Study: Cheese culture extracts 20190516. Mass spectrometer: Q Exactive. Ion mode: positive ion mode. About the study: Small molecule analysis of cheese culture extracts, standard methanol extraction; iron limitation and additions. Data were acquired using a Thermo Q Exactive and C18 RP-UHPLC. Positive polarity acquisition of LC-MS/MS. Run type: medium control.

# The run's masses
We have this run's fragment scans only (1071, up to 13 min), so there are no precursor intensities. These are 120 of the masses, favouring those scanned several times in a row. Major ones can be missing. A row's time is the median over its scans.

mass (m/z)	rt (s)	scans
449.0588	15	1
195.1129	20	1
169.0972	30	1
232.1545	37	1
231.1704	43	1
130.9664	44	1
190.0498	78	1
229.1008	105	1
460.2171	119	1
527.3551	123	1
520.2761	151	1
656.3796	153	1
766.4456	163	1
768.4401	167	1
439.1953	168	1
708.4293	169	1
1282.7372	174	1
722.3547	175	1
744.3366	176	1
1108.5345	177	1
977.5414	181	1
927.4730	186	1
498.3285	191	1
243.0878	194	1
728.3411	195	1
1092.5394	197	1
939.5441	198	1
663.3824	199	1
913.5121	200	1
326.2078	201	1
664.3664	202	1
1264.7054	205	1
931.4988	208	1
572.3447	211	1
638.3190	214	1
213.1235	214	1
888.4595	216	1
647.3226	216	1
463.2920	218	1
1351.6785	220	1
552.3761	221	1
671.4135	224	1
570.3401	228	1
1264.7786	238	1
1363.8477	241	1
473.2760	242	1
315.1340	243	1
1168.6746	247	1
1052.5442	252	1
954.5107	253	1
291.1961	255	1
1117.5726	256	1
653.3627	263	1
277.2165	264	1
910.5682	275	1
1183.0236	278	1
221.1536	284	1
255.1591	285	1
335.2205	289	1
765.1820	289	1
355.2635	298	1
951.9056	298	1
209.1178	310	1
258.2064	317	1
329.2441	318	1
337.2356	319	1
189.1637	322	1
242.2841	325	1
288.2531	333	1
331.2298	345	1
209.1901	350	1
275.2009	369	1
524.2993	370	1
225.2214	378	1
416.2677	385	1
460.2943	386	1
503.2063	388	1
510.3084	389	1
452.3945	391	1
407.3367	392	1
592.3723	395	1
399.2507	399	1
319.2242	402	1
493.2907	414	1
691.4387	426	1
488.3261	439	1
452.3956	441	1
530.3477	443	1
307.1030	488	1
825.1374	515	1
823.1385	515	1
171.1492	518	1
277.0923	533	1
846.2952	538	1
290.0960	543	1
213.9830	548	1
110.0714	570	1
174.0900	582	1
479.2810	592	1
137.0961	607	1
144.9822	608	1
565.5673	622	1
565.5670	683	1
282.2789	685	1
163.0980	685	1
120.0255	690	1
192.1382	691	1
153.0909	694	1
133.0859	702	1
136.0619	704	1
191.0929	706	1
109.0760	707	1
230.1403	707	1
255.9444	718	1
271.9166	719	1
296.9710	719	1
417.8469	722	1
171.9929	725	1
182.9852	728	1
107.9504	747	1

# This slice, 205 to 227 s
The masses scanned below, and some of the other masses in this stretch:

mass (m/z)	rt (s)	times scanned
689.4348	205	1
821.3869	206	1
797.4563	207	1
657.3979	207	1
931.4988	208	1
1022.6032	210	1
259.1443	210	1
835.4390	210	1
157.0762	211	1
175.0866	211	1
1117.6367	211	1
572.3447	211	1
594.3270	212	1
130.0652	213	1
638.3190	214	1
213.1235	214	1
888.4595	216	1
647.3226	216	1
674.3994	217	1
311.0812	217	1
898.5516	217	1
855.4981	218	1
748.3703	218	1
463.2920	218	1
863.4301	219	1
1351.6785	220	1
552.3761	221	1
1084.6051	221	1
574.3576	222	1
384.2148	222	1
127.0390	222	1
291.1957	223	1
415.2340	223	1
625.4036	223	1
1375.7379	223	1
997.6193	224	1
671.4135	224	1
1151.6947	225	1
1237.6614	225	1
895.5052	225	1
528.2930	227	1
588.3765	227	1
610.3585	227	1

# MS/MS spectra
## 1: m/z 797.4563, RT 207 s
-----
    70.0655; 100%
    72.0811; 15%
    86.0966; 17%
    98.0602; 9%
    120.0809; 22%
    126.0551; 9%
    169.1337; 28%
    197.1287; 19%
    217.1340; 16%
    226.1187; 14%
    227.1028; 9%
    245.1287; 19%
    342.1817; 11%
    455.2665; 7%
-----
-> Likely formula C40H60N8O9 ([M+H]+, ion C40H61N8O9+).
Ranked candidates for C40H60N8O9 [M+H]+: CC(C)CC(NC(=O)C(Cc1ccccc1)NC(=O)C1CCCN1C(=O)C1CCCN1C(=O)C(N)C(C)C)C(=O)NC(CCC(N)=O)C(=O)N1CCCC1C(=O)O (0.48); other (0.52)
Peak formulas, by exact mass: 342.1817 C19H24N3O3+; 245.1287 C14H17N2O2+; 227.1028 C10H15N2O4+; 226.1187 C10H16N3O3+; 217.1340 C13H17N2O+; 197.1287 C10H17N2O2+; 169.1337 C9H17N2O+; 126.0551 C6H8NO2+; 120.0809 C8H10N+; 98.0602 C5H8NO+; 86.0966 C5H12N+; 72.0811 C4H10N+; 70.0655 C4H8N+

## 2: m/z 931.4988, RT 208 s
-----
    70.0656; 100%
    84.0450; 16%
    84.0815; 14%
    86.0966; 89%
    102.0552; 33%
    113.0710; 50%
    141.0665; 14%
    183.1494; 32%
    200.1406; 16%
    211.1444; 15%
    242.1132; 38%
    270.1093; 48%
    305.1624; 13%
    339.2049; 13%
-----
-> Ion formula probably C42H67N12O12+.
Ranked candidates for C42H66N12O12 [M+H]+: CC(C)CC(NC(=O)C(CCCN=C(N)N)NC(=O)C1CCCN1C(=O)C(NC(=O)C(Cc1ccccc1)NC(=O)C(CO)NC(=O)C(NC(=O)C1CCC(=O)N1)C(C)O)C(C)O)C(N)=O (0.39); other (0.61)
Peak formulas, by exact mass: 339.2049 C17H23N8+; 305.1624 C17H23NO4+•; 242.1132 C10H16N3O4+; 211.1444 C11H19N2O2+; 183.1494 C10H19N2O+; 141.0665 C6H9N2O2+; 113.0710 C5H9N2O+; 102.0552 C4H8NO2+; 86.0966 C5H12N+; 84.0815 C5H10N+; 84.0450 C4H6NO+; 70.0656 C4H8N+

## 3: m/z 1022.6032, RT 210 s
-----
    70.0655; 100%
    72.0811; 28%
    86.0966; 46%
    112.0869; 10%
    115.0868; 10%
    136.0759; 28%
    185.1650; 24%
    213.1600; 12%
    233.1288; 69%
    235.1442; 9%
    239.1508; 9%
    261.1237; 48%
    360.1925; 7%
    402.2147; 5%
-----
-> Fragments with one fitting formula: 136.0759 C8H10NO+, 115.0868 C5H11N2O+, 112.0869 C5H10N3+, 86.0966 C5H12N+, 72.0811 C4H10N+, 70.0655 C4H8N+. Commonly read as 136.0759 (tyrosine immonium), 86.0966 (leucine or isoleucine immonium), 70.0655 (proline immonium), though other structures fit.

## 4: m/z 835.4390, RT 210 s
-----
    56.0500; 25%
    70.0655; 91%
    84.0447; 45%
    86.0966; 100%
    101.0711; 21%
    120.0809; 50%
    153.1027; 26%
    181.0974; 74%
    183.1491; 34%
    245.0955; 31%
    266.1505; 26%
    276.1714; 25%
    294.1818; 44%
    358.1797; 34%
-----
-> Ion formula probably C47H59N6O8+.
Peak formulas, by exact mass: 358.1797 C24H24NO2+; 294.1818 C15H24N3O3+; 276.1714 C15H22N3O2+; 266.1505 C13H20N3O3+; 245.0955 C18H13O+; 183.1491 C10H19N2O+; 181.0974 C9H13N2O2+; 153.1027 C8H13N2O+; 120.0809 C8H10N+; 101.0711 C4H9N2O+; 86.0966 C5H12N+; 84.0447 C4H6NO+; 70.0655 C4H8N+; 56.0500 C3H6N+

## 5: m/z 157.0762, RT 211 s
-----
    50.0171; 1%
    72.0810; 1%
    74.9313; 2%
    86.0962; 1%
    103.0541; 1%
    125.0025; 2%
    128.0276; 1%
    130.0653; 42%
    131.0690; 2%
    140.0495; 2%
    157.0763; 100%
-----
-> Likely formula C10H8N2 ([M+H]+, ion C10H9N2+).
Peak formulas, by exact mass: 157.0763 precursor; 140.0495 C10H6N+ loss of NH3; 130.0653 C9H8N+ loss of HCN

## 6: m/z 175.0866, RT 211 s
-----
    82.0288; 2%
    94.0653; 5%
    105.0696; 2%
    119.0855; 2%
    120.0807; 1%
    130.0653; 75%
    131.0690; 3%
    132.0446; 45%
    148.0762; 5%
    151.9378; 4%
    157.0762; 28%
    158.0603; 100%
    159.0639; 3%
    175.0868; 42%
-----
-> The ion is C10H11N2O+.
Peak formulas, by exact mass: 175.0868 precursor; 158.0603 C10H8NO+ loss of NH3; 157.0762 C10H9N2+ loss of H2O; 148.0762 C9H10NO+ loss of HCN; 132.0446 C8H6NO+ loss of C2H5N; 130.0653 C9H8N+ loss of CH3NO; 94.0653 C6H8N+ loss of C4H3NO

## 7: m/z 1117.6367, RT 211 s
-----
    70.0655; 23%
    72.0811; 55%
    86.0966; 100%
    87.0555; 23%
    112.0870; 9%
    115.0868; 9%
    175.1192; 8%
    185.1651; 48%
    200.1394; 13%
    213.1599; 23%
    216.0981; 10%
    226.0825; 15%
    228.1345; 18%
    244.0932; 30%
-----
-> Fragments with one fitting formula: 115.0868 C5H11N2O+, 112.0870 C5H10N3+, 87.0555 C3H7N2O+, 86.0966 C5H12N+, 72.0811 C4H10N+, 70.0655 C4H8N+. Commonly read as 86.0966 (leucine or isoleucine immonium), 70.0655 (proline immonium), though other structures fit.

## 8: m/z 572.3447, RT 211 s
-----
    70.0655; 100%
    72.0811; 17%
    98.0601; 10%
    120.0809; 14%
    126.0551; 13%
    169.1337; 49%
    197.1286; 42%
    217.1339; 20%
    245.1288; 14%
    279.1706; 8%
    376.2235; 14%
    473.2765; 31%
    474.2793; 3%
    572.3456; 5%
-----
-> Tentatively CC(C)CC(NC(=O)C(Cc1ccccc1)NC(=O)C1CCCN1C(=O)C1CCCN1C(=O)C(N)C(C)C)C(=O)O or a related isomer (C30H45N5O6, [M+H]+). Class: Polypeptides.
Peak formulas, by exact mass: 572.3456 precursor; 473.2765 C25H37N4O5+ loss of C5H9NO; 376.2235 C20H30N3O4+; 279.1706 C15H23N2O3+; 245.1288 C14H17N2O2+; 217.1339 C13H17N2O+; 197.1286 C10H17N2O2+; 169.1337 C9H17N2O+; 126.0551 C6H8NO2+; 120.0809 C8H10N+; 98.0601 C5H8NO+; 72.0811 C4H10N+; 70.0655 C4H8N+

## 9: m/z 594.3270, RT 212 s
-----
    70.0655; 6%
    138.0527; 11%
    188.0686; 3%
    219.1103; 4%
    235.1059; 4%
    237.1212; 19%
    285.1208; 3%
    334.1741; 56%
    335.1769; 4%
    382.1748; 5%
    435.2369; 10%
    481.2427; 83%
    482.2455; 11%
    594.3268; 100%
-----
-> Elutes with scan 8, and the two masses fit one molecule, C30H45N5O6, as [M+H]+ there and [M+Na]+ here. Tentatively CC(C)CC(NC(=O)C(Cc1ccccc1)NC(=O)C1CCCN1C(=O)C1CCCN1C(=O)C(N)C(C)C)C(=O)O or a related isomer (C30H45N5O6, [M+Na]+). Class: Polypeptides.
Ranked candidates for C30H45N5O6 [M+Na]+: CC(C)CC(NC(=O)C(Cc1ccccc1)NC(=O)C1CCCN1C(=O)C1CCCN1C(=O)C(N)C(C)C)C(=O)O (0.37); CCC(C)C(NC(=O)C(Cc1ccccc1)NC(=O)C1CCCN1C(=O)C1CCCN1C(=O)C(N)C(C)C)C(=O)O (in silico) (0.07); other (0.56)
Peak formulas, by exact mass: 594.3268 precursor; 481.2427 C24H34N4NaO5+; 435.2369 C23H32N4NaO3+; 382.1748 C19H25N3NaO4+; 334.1741 C15H25N3NaO4+; 237.1212 C10H18N2NaO3+; 235.1059 C10H16N2NaO3+; 219.1103 C10H16N2NaO2+; 138.0527 C5H9NNaO2+; 70.0655 C4H8N+

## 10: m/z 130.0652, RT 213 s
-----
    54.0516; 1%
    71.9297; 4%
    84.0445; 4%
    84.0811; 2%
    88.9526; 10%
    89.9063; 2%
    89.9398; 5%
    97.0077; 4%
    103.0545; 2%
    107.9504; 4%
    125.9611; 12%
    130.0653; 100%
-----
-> Ion formula probably C9H8N+.

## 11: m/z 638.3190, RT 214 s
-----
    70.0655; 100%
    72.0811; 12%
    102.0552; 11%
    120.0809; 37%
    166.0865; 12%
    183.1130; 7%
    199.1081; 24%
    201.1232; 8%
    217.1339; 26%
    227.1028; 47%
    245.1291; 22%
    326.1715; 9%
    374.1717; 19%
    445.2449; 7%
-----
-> Likely formula C33H43N5O8 ([M+H]+, ion C33H44N5O8+).
Ranked candidates for C33H43N5O8 [M+H]+: CC(C)C(NC(=O)C(CCC(=O)O)NC(=O)C1CCCN1C(=O)C(N)Cc1ccccc1)C(=O)NC(Cc1ccccc1)C(=O)O (in silico) (0.19); other (0.81)
Peak formulas, by exact mass: 445.2449 C23H33N4O5+; 374.1717 C19H24N3O5+; 326.1715 C15H24N3O5+; 245.1291 C14H17N2O2+; 227.1028 C10H15N2O4+; 217.1339 C13H17N2O+; 201.1232 C9H17N2O3+; 199.1081 C9H15N2O3+; 183.1130 C9H15N2O2+; 166.0865 C9H12NO2+; 120.0809 C8H10N+; 102.0552 C4H8NO2+; 72.0811 C4H10N+; 70.0655 C4H8N+

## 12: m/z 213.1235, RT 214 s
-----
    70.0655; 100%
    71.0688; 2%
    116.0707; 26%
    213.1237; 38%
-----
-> Tentatively Pro-Pro, O=C(O)C1CCCN1C(=O)C1CCCN1 or a related isomer (C10H16N2O3, [M+H]+). Class: Carboxylic acids and derivatives.
Ranked candidates for C10H16N2O3 [M+H]+: Pro-Pro, O=C(O)C1CCCN1C(=O)C1CCCN1 (0.43); other (0.57)
Peak formulas, by exact mass: 213.1237 precursor; 116.0707 C5H10NO2+ loss of C5H7NO; 70.0655 C4H8N+

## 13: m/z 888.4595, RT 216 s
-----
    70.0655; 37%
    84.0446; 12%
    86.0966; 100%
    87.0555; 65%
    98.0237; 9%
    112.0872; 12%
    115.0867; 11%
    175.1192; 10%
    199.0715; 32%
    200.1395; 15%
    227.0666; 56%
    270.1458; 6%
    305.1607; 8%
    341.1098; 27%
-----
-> Fragments with one fitting formula: 115.0867 C5H11N2O+, 112.0872 C5H10N3+, 98.0237 C4H4NO2+, 87.0555 C3H7N2O+, 86.0966 C5H12N+, 84.0446 C4H6NO+, 70.0655 C4H8N+. Commonly read as 86.0966 (leucine or isoleucine immonium), 70.0655 (proline immonium), though other structures fit.

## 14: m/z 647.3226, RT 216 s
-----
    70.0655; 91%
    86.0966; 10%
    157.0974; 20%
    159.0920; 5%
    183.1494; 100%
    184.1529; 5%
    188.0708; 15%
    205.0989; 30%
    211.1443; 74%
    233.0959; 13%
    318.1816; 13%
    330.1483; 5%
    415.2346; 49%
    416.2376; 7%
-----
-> Likely formula C31H46N6O7S ([M+H]+, ion C31H47N6O7S+).
Peak formulas, by exact mass: 318.1816 C17H24N3O3+; 211.1443 C11H19N2O2+; 188.0708 C11H10NO2+; 183.1494 C10H19N2O+; 159.0920 C10H11N2+; 157.0974 C7H13N2O2+; 86.0966 C5H12N+; 70.0655 C4H8N+

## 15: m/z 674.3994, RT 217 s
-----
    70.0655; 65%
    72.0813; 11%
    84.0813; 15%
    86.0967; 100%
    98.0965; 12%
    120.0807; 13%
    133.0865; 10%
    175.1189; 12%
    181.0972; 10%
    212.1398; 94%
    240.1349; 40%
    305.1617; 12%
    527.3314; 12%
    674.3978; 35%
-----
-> Fragments with one fitting formula: 133.0865 C6H13O3+, 120.0807 C8H10N+, 98.0965 C6H12N+, 86.0967 C5H12N+, 84.0813 C5H10N+, 72.0813 C4H10N+, 70.0655 C4H8N+. Commonly read as 86.0967 (leucine or isoleucine immonium), 84.0813 (lysine or pipecolate immonium), 70.0655 (proline immonium), though other structures fit.

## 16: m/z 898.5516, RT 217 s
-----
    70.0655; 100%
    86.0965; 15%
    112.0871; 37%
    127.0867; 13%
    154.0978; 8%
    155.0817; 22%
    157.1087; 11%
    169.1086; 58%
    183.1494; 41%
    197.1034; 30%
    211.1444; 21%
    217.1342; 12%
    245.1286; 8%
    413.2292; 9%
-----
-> Tentatively CCC(C)C(NC(=O)C1CCCN1C(=O)C(Cc1ccccc1)NC(=O)C1CCCN1C(=O)CNC(=O)C(N)CCCN=C(N)N)C(=O)NC(CC(C)C)C(=O)NC(C(=O)O)C(C)C or a related isomer (C44H71N11O9, [M+H]+). Class: Polypeptides.
Ranked candidates for C44H71N11O9 [M+H]+: CCC(C)C(NC(=O)C1CCCN1C(=O)C(Cc1ccccc1)NC(=O)C1CCCN1C(=O)CNC(=O)C(N)CCCN=C(N)N)C(=O)NC(CC(C)C)C(=O)NC(C(=O)O)C(C)C (0.15); CCC(C)C(NC(=O)C(NC(=O)C1CCCN1C(=O)C(Cc1ccccc1)NC(=O)C1CCCN1C(=O)CNC(=O)C(N)CCCN=C(N)N)C(C)CC)C(=O)NC(C(=O)O)C(C)C (0.04); CC(C)CC(NC(=O)C(CC(C)C)NC(=O)C1CCCN1C(=O)C(Cc1ccccc1)NC(=O)C1CCCN1C(=O)CNC(=O)C(N)CCCN=C(N)N)C(=O)NC(C(=O)O)C(C)C (in silico) (0.03); other (0.78)
Peak formulas, by exact mass: 245.1286 C14H17N2O2+; 217.1342 C13H17N2O+; 211.1444 C11H19N2O2+; 197.1034 C8H13N4O2+; 183.1494 C10H19N2O+; 169.1086 C7H13N4O+; 157.1087 C6H13N4O+; 155.0817 C7H11N2O2+; 154.0978 C7H12N3O+; 127.0867 C6H11N2O+; 112.0871 C5H10N3+; 86.0965 C5H12N+; 70.0655 C4H8N+

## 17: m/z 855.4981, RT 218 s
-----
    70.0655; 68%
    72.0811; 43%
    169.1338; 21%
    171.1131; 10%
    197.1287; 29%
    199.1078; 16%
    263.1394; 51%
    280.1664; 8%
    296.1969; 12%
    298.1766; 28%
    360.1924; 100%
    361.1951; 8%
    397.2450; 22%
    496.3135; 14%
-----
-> Tentatively CC(C)C(NC(=O)C(NC(=O)C1CCCN1C(=O)C(N)C(C)O)C(C)C)C(=O)NC(C(=O)N1CCCC1C(=O)N1CCCC1C(=O)NC(Cc1ccccc1)C(=O)O)C(C)C or a related isomer (C43H66N8O10, [M+H]+). Class: Polypeptides.
Peak formulas, by exact mass: 298.1766 C14H24N3O4+; 296.1969 C15H26N3O3+; 280.1664 C14H22N3O3+; 263.1394 C14H19N2O3+; 199.1078 C9H15N2O3+; 197.1287 C10H17N2O2+; 171.1131 C8H15N2O2+; 169.1338 C9H17N2O+; 72.0811 C4H10N+; 70.0655 C4H8N+

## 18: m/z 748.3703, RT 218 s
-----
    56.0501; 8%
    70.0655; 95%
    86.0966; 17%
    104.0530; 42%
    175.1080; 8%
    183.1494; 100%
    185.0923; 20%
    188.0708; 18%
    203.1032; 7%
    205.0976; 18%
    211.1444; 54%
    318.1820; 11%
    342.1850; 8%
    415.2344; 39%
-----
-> Tentatively CSCCC(NC(=O)C(NC(=O)C(N)C(C)O)C(C)O)C(=O)N1CCCC1C(=O)NC(CC(C)C)C(=O)NC(Cc1c[nH]c2ccccc12)C(=O)O or a related isomer (C35H53N7O9S, [M+H]+). Class: Carboxylic acids and derivatives.
Ranked candidates for C35H53N7O9S [M+H]+: CSCCC(NC(=O)C(NC(=O)C(N)C(C)O)C(C)O)C(=O)N1CCCC1C(=O)NC(CC(C)C)C(=O)NC(Cc1c[nH]c2ccccc12)C(=O)O (0.33); other (0.67)
Peak formulas, by exact mass: 318.1820 C17H24N3O3+; 211.1444 C11H19N2O2+; 205.0976 C11H13N2O2+; 203.1032 C8H15N2O4+; 185.0923 C8H13N2O3+; 183.1494 C10H19N2O+; 175.1080 C7H15N2O3+; 104.0530 C4H10NS+; 86.0966 C5H12N+; 70.0655 C4H8N+; 56.0501 C3H6N+

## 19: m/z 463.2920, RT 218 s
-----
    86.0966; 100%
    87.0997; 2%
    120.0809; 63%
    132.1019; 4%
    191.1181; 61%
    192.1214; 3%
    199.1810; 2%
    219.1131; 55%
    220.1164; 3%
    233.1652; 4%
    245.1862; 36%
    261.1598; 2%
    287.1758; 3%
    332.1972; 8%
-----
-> Likely formula C24H38N4O5 ([M+H]+, ion C24H39N4O5+). Class: Polypeptides.
Ranked candidates for C24H38N4O5 [M+H]+: CC(C)CC(NC(=O)C(CC(C)C)NC(=O)C(Cc1ccccc1)NC(=O)C(C)N)C(=O)O (in silico) (0.14); CCC(C)C(NC(=O)C(CC(C)C)NC(=O)C(Cc1ccccc1)NC(=O)C(C)N)C(=O)O (in silico) (0.04); other (0.82)
Peak formulas, by exact mass: 332.1972 C18H26N3O3+; 245.1862 C12H25N2O3+; 219.1131 C12H15N2O2+; 191.1181 C11H15N2O+; 120.0809 C8H10N+; 86.0966 C5H12N+

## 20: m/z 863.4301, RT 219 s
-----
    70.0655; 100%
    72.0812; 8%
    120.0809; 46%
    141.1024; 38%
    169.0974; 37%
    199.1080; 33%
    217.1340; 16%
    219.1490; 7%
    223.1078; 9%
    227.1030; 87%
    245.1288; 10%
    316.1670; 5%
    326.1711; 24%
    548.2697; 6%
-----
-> Likely formula C43H58N8O11 ([M+H]+, ion C43H59N8O11+). Class: Polypeptides.
Peak formulas, by exact mass: 326.1711 C15H24N3O5+; 245.1288 C14H17N2O2+; 227.1030 C10H15N2O4+; 223.1078 C11H15N2O3+; 219.1490 C13H19N2O+; 217.1340 C13H17N2O+; 199.1080 C9H15N2O3+; 169.0974 C8H13N2O2+; 141.1024 C7H13N2O+; 120.0809 C8H10N+; 72.0812 C4H10N+; 70.0655 C4H8N+

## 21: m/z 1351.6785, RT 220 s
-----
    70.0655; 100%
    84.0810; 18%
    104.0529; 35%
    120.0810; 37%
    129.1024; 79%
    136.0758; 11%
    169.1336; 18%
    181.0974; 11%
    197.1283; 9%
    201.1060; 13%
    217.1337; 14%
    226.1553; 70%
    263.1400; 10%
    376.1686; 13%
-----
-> Fragments with one fitting formula: 169.1336 C9H17N2O+, 136.0758 C8H10NO+, 129.1024 C6H13N2O+, 120.0810 C8H10N+, 84.0810 C5H10N+, 70.0655 C4H8N+. Commonly read as 120.0810 (phenylalanine immonium), 84.0810 (lysine or pipecolate immonium), 70.0655 (proline immonium), though other structures fit.

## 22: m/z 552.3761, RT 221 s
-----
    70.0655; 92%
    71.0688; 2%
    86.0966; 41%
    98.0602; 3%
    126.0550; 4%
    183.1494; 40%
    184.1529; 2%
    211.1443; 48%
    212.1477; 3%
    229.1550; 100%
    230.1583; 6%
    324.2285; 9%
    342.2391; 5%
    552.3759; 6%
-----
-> Likely formula C28H49N5O6 ([M+H]+, ion C28H50N5O6+). Class: Carboxylic acids and derivatives.
Ranked candidates for C28H49N5O6 [M+H]+: CC(C)CC(N)C(=O)N1CCCC1C(=O)NC(CC(C)C)C(=O)N1CCCC1C(=O)NC(CC(C)C)C(=O)O (0.22); CCC(C)C(N)C(=O)N1CCCC1C(=O)NC(C(=O)N1CCCC1C(=O)NC(C(=O)O)C(C)CC)C(C)CC (in silico) (0.14); other (0.64)
Peak formulas, by exact mass: 552.3759 precursor; 342.2391 C17H32N3O4+; 324.2285 C17H30N3O3+; 229.1550 C11H21N2O3+; 211.1443 C11H19N2O2+; 183.1494 C10H19N2O+; 86.0966 C5H12N+; 70.0655 C4H8N+

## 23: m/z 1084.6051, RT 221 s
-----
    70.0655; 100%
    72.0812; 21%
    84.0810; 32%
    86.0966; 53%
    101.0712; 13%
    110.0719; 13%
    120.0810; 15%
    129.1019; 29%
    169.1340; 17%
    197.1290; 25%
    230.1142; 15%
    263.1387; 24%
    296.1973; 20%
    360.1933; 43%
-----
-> Ion formula probably C52H82N11O14+.
Peak formulas, by exact mass: 296.1973 C15H26N3O3+; 263.1387 C14H19N2O3+; 197.1290 C10H17N2O2+; 169.1340 C9H17N2O+; 129.1019 C6H13N2O+; 120.0810 C8H10N+; 110.0719 C5H8N3+; 101.0712 C4H9N2O+; 86.0966 C5H12N+; 84.0810 C5H10N+; 72.0812 C4H10N+; 70.0655 C4H8N+

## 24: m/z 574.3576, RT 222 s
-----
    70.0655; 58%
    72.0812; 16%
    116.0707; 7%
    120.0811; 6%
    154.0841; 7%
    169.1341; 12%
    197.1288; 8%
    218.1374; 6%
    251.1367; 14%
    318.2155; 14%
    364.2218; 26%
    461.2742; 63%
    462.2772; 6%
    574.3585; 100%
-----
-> Appears at about the same time as scan 22, and together they fit one molecule, C28H49N5O6, as [M+H]+ there and [M+Na]+ here. That would make the ion C28H49N5NaO6+.
Peak formulas, by exact mass: 574.3585 precursor; 461.2742 C22H38N4NaO5+; 364.2218 C17H31N3NaO4+; 318.2155 C16H29N3NaO2+; 251.1367 C11H20N2NaO3+; 218.1374 C9H17N5Na+; 197.1288 C10H17N2O2+; 169.1341 C9H17N2O+; 154.0841 C6H13NNaO2+; 120.0811 C8H10N+; 116.0707 C5H10NO2+; 72.0812 C4H10N+; 70.0655 C4H8N+

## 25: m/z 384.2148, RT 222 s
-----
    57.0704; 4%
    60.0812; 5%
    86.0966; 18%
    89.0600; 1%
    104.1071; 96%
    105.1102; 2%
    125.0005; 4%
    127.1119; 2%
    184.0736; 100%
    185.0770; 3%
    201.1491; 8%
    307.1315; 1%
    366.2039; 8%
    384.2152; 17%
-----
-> A weak lead: LPC 8:0, C16H34NO7P, [M+H]+.
Peak formulas, by exact mass: 384.2152 precursor; 366.2039 C16H33NO6P+ loss of H2O; 201.1491 C11H21O3+; 184.0736 C5H15NO4P+; 104.1071 C5H14NO+; 86.0966 C5H12N+; 60.0812 C3H10N+

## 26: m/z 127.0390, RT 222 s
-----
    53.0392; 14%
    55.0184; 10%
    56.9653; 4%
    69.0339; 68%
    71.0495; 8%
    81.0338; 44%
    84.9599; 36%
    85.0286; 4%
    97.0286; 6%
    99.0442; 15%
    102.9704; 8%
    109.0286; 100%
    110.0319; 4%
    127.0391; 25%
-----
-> The ion is C6H7O3+.
Peak formulas, by exact mass: 127.0391 precursor; 109.0286 C6H5O2+ loss of H2O; 99.0442 C5H7O2+ loss of CO; 97.0286 C5H5O2+ loss of CH2O; 81.0338 C5H5O+ loss of CH2O2; 71.0495 C4H7O+ loss of C2O2; 69.0339 C4H5O+ loss of C2H2O2; 55.0184 C3H3O+ loss of C3H4O2; 53.0392 C4H5+ loss of C2H2O3

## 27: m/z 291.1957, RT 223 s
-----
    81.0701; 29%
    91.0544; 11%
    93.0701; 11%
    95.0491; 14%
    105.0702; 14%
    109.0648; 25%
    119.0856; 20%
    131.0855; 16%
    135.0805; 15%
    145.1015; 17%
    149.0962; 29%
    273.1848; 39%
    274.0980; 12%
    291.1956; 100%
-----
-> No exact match. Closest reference: FA 18:3;O2 ([M+H-H2O]+ 293.2111), shifted by -2.0157 (-H2). Ion formula C18H27O3+. The scaffold is a hypothesis.
Peak formulas, by exact mass: 291.1956 precursor; 273.1848 C18H25O2+ loss of H2O; 149.0962 C10H13O+; 145.1015 C11H13+; 135.0805 C9H11O+; 131.0855 C10H11+; 119.0856 C9H11+; 109.0648 C7H9O+; 105.0702 C8H9+; 95.0491 C6H7O+; 93.0701 C7H9+; 91.0544 C7H7+; 81.0701 C6H9+

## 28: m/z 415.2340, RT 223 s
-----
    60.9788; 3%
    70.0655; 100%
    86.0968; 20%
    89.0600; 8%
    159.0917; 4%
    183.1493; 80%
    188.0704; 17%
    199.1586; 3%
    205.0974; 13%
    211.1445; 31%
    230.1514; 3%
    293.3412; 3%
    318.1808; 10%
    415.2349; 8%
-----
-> Likely formula C22H30N4O4 ([M+H]+, ion C22H31N4O4+).
Ranked candidates for C22H30N4O4 [M+H]+: CC(C)CC(NC(=O)C1CCCN1)C(=O)NC(Cc1c[nH]c2ccccc12)C(=O)O (0.23); CCC(C)C(NC(=O)C1CCCN1)C(=O)NC(Cc1c[nH]c2ccccc12)C(=O)O (0.10); other (0.67)
Peak formulas, by exact mass: 415.2349 precursor; 318.1808 C17H24N3O3+ loss of C5H7NO; 211.1445 C11H19N2O2+; 205.0974 C11H13N2O2+; 188.0704 C11H10NO2+; 183.1493 C10H19N2O+; 159.0917 C10H11N2+; 86.0968 C5H12N+; 70.0655 C4H8N+

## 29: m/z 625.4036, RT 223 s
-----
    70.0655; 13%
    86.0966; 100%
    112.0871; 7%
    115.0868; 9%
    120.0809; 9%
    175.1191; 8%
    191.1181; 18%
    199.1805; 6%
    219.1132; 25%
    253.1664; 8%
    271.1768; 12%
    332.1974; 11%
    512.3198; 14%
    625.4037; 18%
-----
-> Likely formula C29H52N8O7 ([M+H]+, ion C29H53N8O7+). A better scan would help confirm this.
Peak formulas, by exact mass: 625.4037 precursor; 512.3198 C23H42N7O6+; 332.1974 C18H26N3O3+; 271.1768 C12H23N4O3+; 253.1664 C12H21N4O2+; 219.1132 C12H15N2O2+; 199.1805 C11H23N2O+; 191.1181 C11H15N2O+; 175.1191 C6H15N4O2+; 120.0809 C8H10N+; 115.0868 C5H11N2O+; 112.0871 C5H10N3+; 86.0966 C5H12N+; 70.0655 C4H8N+

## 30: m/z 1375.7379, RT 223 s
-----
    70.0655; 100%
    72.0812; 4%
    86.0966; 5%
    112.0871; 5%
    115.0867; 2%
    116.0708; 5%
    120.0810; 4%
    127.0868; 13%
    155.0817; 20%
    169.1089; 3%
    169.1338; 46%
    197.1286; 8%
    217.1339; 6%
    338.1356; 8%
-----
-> Fragments with one fitting formula: 169.1338 C9H17N2O+, 155.0817 C7H11N2O2+, 127.0868 C6H11N2O+, 112.0871 C5H10N3+, 70.0655 C4H8N+. Commonly read as 70.0655 (proline immonium), though other structures fit.

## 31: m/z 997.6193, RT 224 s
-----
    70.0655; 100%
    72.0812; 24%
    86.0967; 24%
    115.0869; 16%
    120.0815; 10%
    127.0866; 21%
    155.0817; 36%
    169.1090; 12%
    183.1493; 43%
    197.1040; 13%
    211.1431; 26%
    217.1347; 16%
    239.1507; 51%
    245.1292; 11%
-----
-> Ion formula probably C49H81N12O10+.
Peak formulas, by exact mass: 245.1292 C14H17N2O2+; 239.1507 C11H19N4O2+; 217.1347 C13H17N2O+; 211.1431 C9H17N5O+•; 197.1040 C8H13N4O2+; 183.1493 C10H19N2O+; 169.1090 C7H13N4O+; 155.0817 C7H11N2O2+; 127.0866 C6H11N2O+; 120.0815 C8H10N+; 115.0869 C5H11N2O+; 86.0967 C5H12N+; 72.0812 C4H10N+; 70.0655 C4H8N+

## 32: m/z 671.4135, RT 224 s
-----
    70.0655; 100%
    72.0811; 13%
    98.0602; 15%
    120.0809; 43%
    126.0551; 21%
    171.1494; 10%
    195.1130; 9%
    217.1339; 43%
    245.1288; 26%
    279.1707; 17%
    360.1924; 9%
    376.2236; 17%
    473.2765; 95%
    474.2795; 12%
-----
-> Tentatively CC(C)CC(NC(=O)C(Cc1ccccc1)NC(=O)C1CCCN1C(=O)C1CCCN1C(=O)C(NC(=O)C(N)C(C)C)C(C)C)C(=O)O or a related isomer (C35H54N6O7, [M+H]+). Class: Polypeptides.
Peak formulas, by exact mass: 473.2765 C25H37N4O5+; 376.2236 C20H30N3O4+; 360.1924 C19H26N3O4+; 279.1707 C15H23N2O3+; 245.1288 C14H17N2O2+; 217.1339 C13H17N2O+; 195.1130 C10H15N2O2+; 171.1494 C9H19N2O+; 126.0551 C6H8NO2+; 120.0809 C8H10N+; 98.0602 C5H8NO+; 72.0811 C4H10N+; 70.0655 C4H8N+

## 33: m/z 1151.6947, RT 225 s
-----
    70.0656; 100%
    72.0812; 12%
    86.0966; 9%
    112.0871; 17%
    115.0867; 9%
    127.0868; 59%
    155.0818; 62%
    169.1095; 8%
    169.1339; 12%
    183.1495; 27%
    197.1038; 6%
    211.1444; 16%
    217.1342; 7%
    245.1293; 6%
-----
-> Fragments with one fitting formula: 169.1339 C9H17N2O+, 155.0818 C7H11N2O2+, 127.0868 C6H11N2O+, 115.0867 C5H11N2O+, 112.0871 C5H10N3+, 86.0966 C5H12N+, 72.0812 C4H10N+, 70.0656 C4H8N+. Commonly read as 70.0656 (proline immonium), though other structures fit.

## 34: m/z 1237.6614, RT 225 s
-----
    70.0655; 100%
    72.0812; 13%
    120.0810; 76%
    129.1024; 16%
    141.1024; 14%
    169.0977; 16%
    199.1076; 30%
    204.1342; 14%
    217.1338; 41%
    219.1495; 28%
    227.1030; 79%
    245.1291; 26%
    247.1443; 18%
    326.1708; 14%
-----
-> Fragments with one fitting formula: 169.0977 C8H13N2O2+, 141.1024 C7H13N2O+, 129.1024 C6H13N2O+, 120.0810 C8H10N+, 72.0812 C4H10N+, 70.0655 C4H8N+. Commonly read as 120.0810 (phenylalanine immonium), 70.0655 (proline immonium), though other structures fit.

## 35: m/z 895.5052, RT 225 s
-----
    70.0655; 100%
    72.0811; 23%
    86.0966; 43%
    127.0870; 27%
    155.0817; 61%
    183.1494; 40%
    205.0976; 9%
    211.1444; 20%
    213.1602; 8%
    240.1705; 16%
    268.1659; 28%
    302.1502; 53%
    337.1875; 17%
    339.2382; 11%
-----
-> Tentatively CCC(C)C(NC(=O)C1CCCN1C(=O)CN)C(=O)NC(C(=O)NC(CC(C)C)C(=O)NC(CC(N)=O)C(=O)N1CCCC1C(=O)NC(Cc1c[nH]c2ccccc12)C(=O)O)C(C)C or a related isomer (C44H66N10O10, [M+H]+).
Peak formulas, by exact mass: 339.2382 C16H35O7+; 337.1875 C16H25N4O4+; 302.1502 C16H20N3O3+; 268.1659 C13H22N3O3+; 240.1705 C12H22N3O2+; 213.1602 C11H21N2O2+; 211.1444 C11H19N2O2+; 205.0976 C11H13N2O2+; 183.1494 C10H19N2O+; 155.0817 C7H11N2O2+; 127.0870 C6H11N2O+; 86.0966 C5H12N+; 72.0811 C4H10N+; 70.0655 C4H8N+

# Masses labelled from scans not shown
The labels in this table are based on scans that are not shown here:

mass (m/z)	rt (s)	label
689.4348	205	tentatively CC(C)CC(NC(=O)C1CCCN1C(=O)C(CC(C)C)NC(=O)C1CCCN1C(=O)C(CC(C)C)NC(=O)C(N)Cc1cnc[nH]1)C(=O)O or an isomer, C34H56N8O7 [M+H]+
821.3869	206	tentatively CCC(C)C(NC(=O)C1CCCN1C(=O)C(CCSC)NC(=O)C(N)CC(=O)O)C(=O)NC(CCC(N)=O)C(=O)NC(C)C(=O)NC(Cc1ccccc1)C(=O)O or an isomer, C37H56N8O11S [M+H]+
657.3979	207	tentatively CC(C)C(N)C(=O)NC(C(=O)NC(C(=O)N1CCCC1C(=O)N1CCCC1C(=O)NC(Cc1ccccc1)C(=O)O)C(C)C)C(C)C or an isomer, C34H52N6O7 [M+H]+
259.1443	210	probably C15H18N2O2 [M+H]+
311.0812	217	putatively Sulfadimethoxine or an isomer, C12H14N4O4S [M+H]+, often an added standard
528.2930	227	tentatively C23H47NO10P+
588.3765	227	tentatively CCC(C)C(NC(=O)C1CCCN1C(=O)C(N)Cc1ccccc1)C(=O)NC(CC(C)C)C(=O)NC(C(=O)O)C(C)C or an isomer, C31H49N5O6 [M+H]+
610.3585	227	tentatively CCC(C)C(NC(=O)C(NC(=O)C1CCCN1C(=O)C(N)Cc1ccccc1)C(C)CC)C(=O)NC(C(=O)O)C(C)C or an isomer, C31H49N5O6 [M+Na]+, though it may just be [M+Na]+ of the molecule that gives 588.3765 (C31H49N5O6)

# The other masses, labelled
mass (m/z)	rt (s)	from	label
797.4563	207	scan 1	probably C40H60N8O9 [M+H]+
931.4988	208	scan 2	tentatively C42H67N12O12+
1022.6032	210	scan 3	no label
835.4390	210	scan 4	tentatively C47H59N6O8+
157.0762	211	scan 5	probably C10H8N2 [M+H]+
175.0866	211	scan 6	C10H11N2O+
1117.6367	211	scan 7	no label
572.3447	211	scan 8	tentatively CC(C)CC(NC(=O)C(Cc1ccccc1)NC(=O)C1CCCN1C(=O)C1CCCN1C(=O)C(N)C(C)C)C(=O)O or an isomer, C30H45N5O6 [M+H]+
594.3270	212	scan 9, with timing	probably [M+Na]+ of the molecule that gives 572.3447 (C30H45N5O6)
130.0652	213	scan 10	tentatively C9H8N+
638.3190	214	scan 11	probably C33H43N5O8 [M+H]+
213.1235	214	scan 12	tentatively Pro-Pro or an isomer, C10H16N2O3 [M+H]+
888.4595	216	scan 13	no label
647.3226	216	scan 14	probably C31H46N6O7S [M+H]+
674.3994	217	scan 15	no label
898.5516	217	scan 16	tentatively CCC(C)C(NC(=O)C1CCCN1C(=O)C(Cc1ccccc1)NC(=O)C1CCCN1C(=O)CNC(=O)C(N)CCCN=C(N)N)C(=O)NC(CC(C)C)C(=O)NC(C(=O)O)C(C)C or an isomer, C44H71N11O9 [M+H]+
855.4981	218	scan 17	tentatively CC(C)C(NC(=O)C(NC(=O)C1CCCN1C(=O)C(N)C(C)O)C(C)C)C(=O)NC(C(=O)N1CCCC1C(=O)N1CCCC1C(=O)NC(Cc1ccccc1)C(=O)O)C(C)C or an isomer, C43H66N8O10 [M+H]+
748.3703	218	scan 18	tentatively CSCCC(NC(=O)C(NC(=O)C(N)C(C)O)C(C)O)C(=O)N1CCCC1C(=O)NC(CC(C)C)C(=O)NC(Cc1c[nH]c2ccccc12)C(=O)O or an isomer, C35H53N7O9S [M+H]+
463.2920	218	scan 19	probably C24H38N4O5 [M+H]+
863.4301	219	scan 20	probably C43H58N8O11 [M+H]+
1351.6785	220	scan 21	no label
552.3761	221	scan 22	probably C28H49N5O6 [M+H]+
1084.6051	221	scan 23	tentatively C52H82N11O14+
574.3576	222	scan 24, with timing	probably [M+Na]+ of the molecule that gives 552.3761 (C28H49N5O6)
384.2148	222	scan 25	tentatively LPC 8:0, C16H34NO7P [M+H]+
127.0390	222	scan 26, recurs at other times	C6H7O3+ (perhaps background, or a peak's tail)
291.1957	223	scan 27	C18H27O3+
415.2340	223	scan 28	probably C22H30N4O4 [M+H]+
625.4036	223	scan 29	probably C29H52N8O7 [M+H]+
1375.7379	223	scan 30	no label
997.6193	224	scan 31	tentatively C49H81N12O10+
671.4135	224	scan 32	tentatively CC(C)CC(NC(=O)C(Cc1ccccc1)NC(=O)C1CCCN1C(=O)C1CCCN1C(=O)C(NC(=O)C(N)C(C)C)C(C)C)C(=O)O or an isomer, C35H54N6O7 [M+H]+
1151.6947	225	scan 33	no label
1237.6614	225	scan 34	no label
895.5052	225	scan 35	tentatively CCC(C)C(NC(=O)C1CCCN1C(=O)CN)C(=O)NC(C(=O)NC(CC(C)C)C(=O)NC(CC(N)=O)C(=O)N1CCCC1C(=O)NC(Cc1c[nH]c2ccccc12)C(=O)O)C(C)C or an isomer, C44H66N10O10 [M+H]+

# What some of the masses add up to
- At 211 s, 2 masses probably come from one molecule, tentatively CC(C)CC(NC(=O)C(Cc1ccccc1)NC(=O)C1CCCN1C(=O)C1CCCN1C(=O)C(N)C(C)C)C(=O)O or an isomer (C30H45N5O6): 572.3447 [M+H]+ and 594.3270 [M+Na]+.
- At 221 s, 2 masses probably come from one molecule, C28H49N5O6: 552.3761 [M+H]+ and 574.3576 [M+Na]+.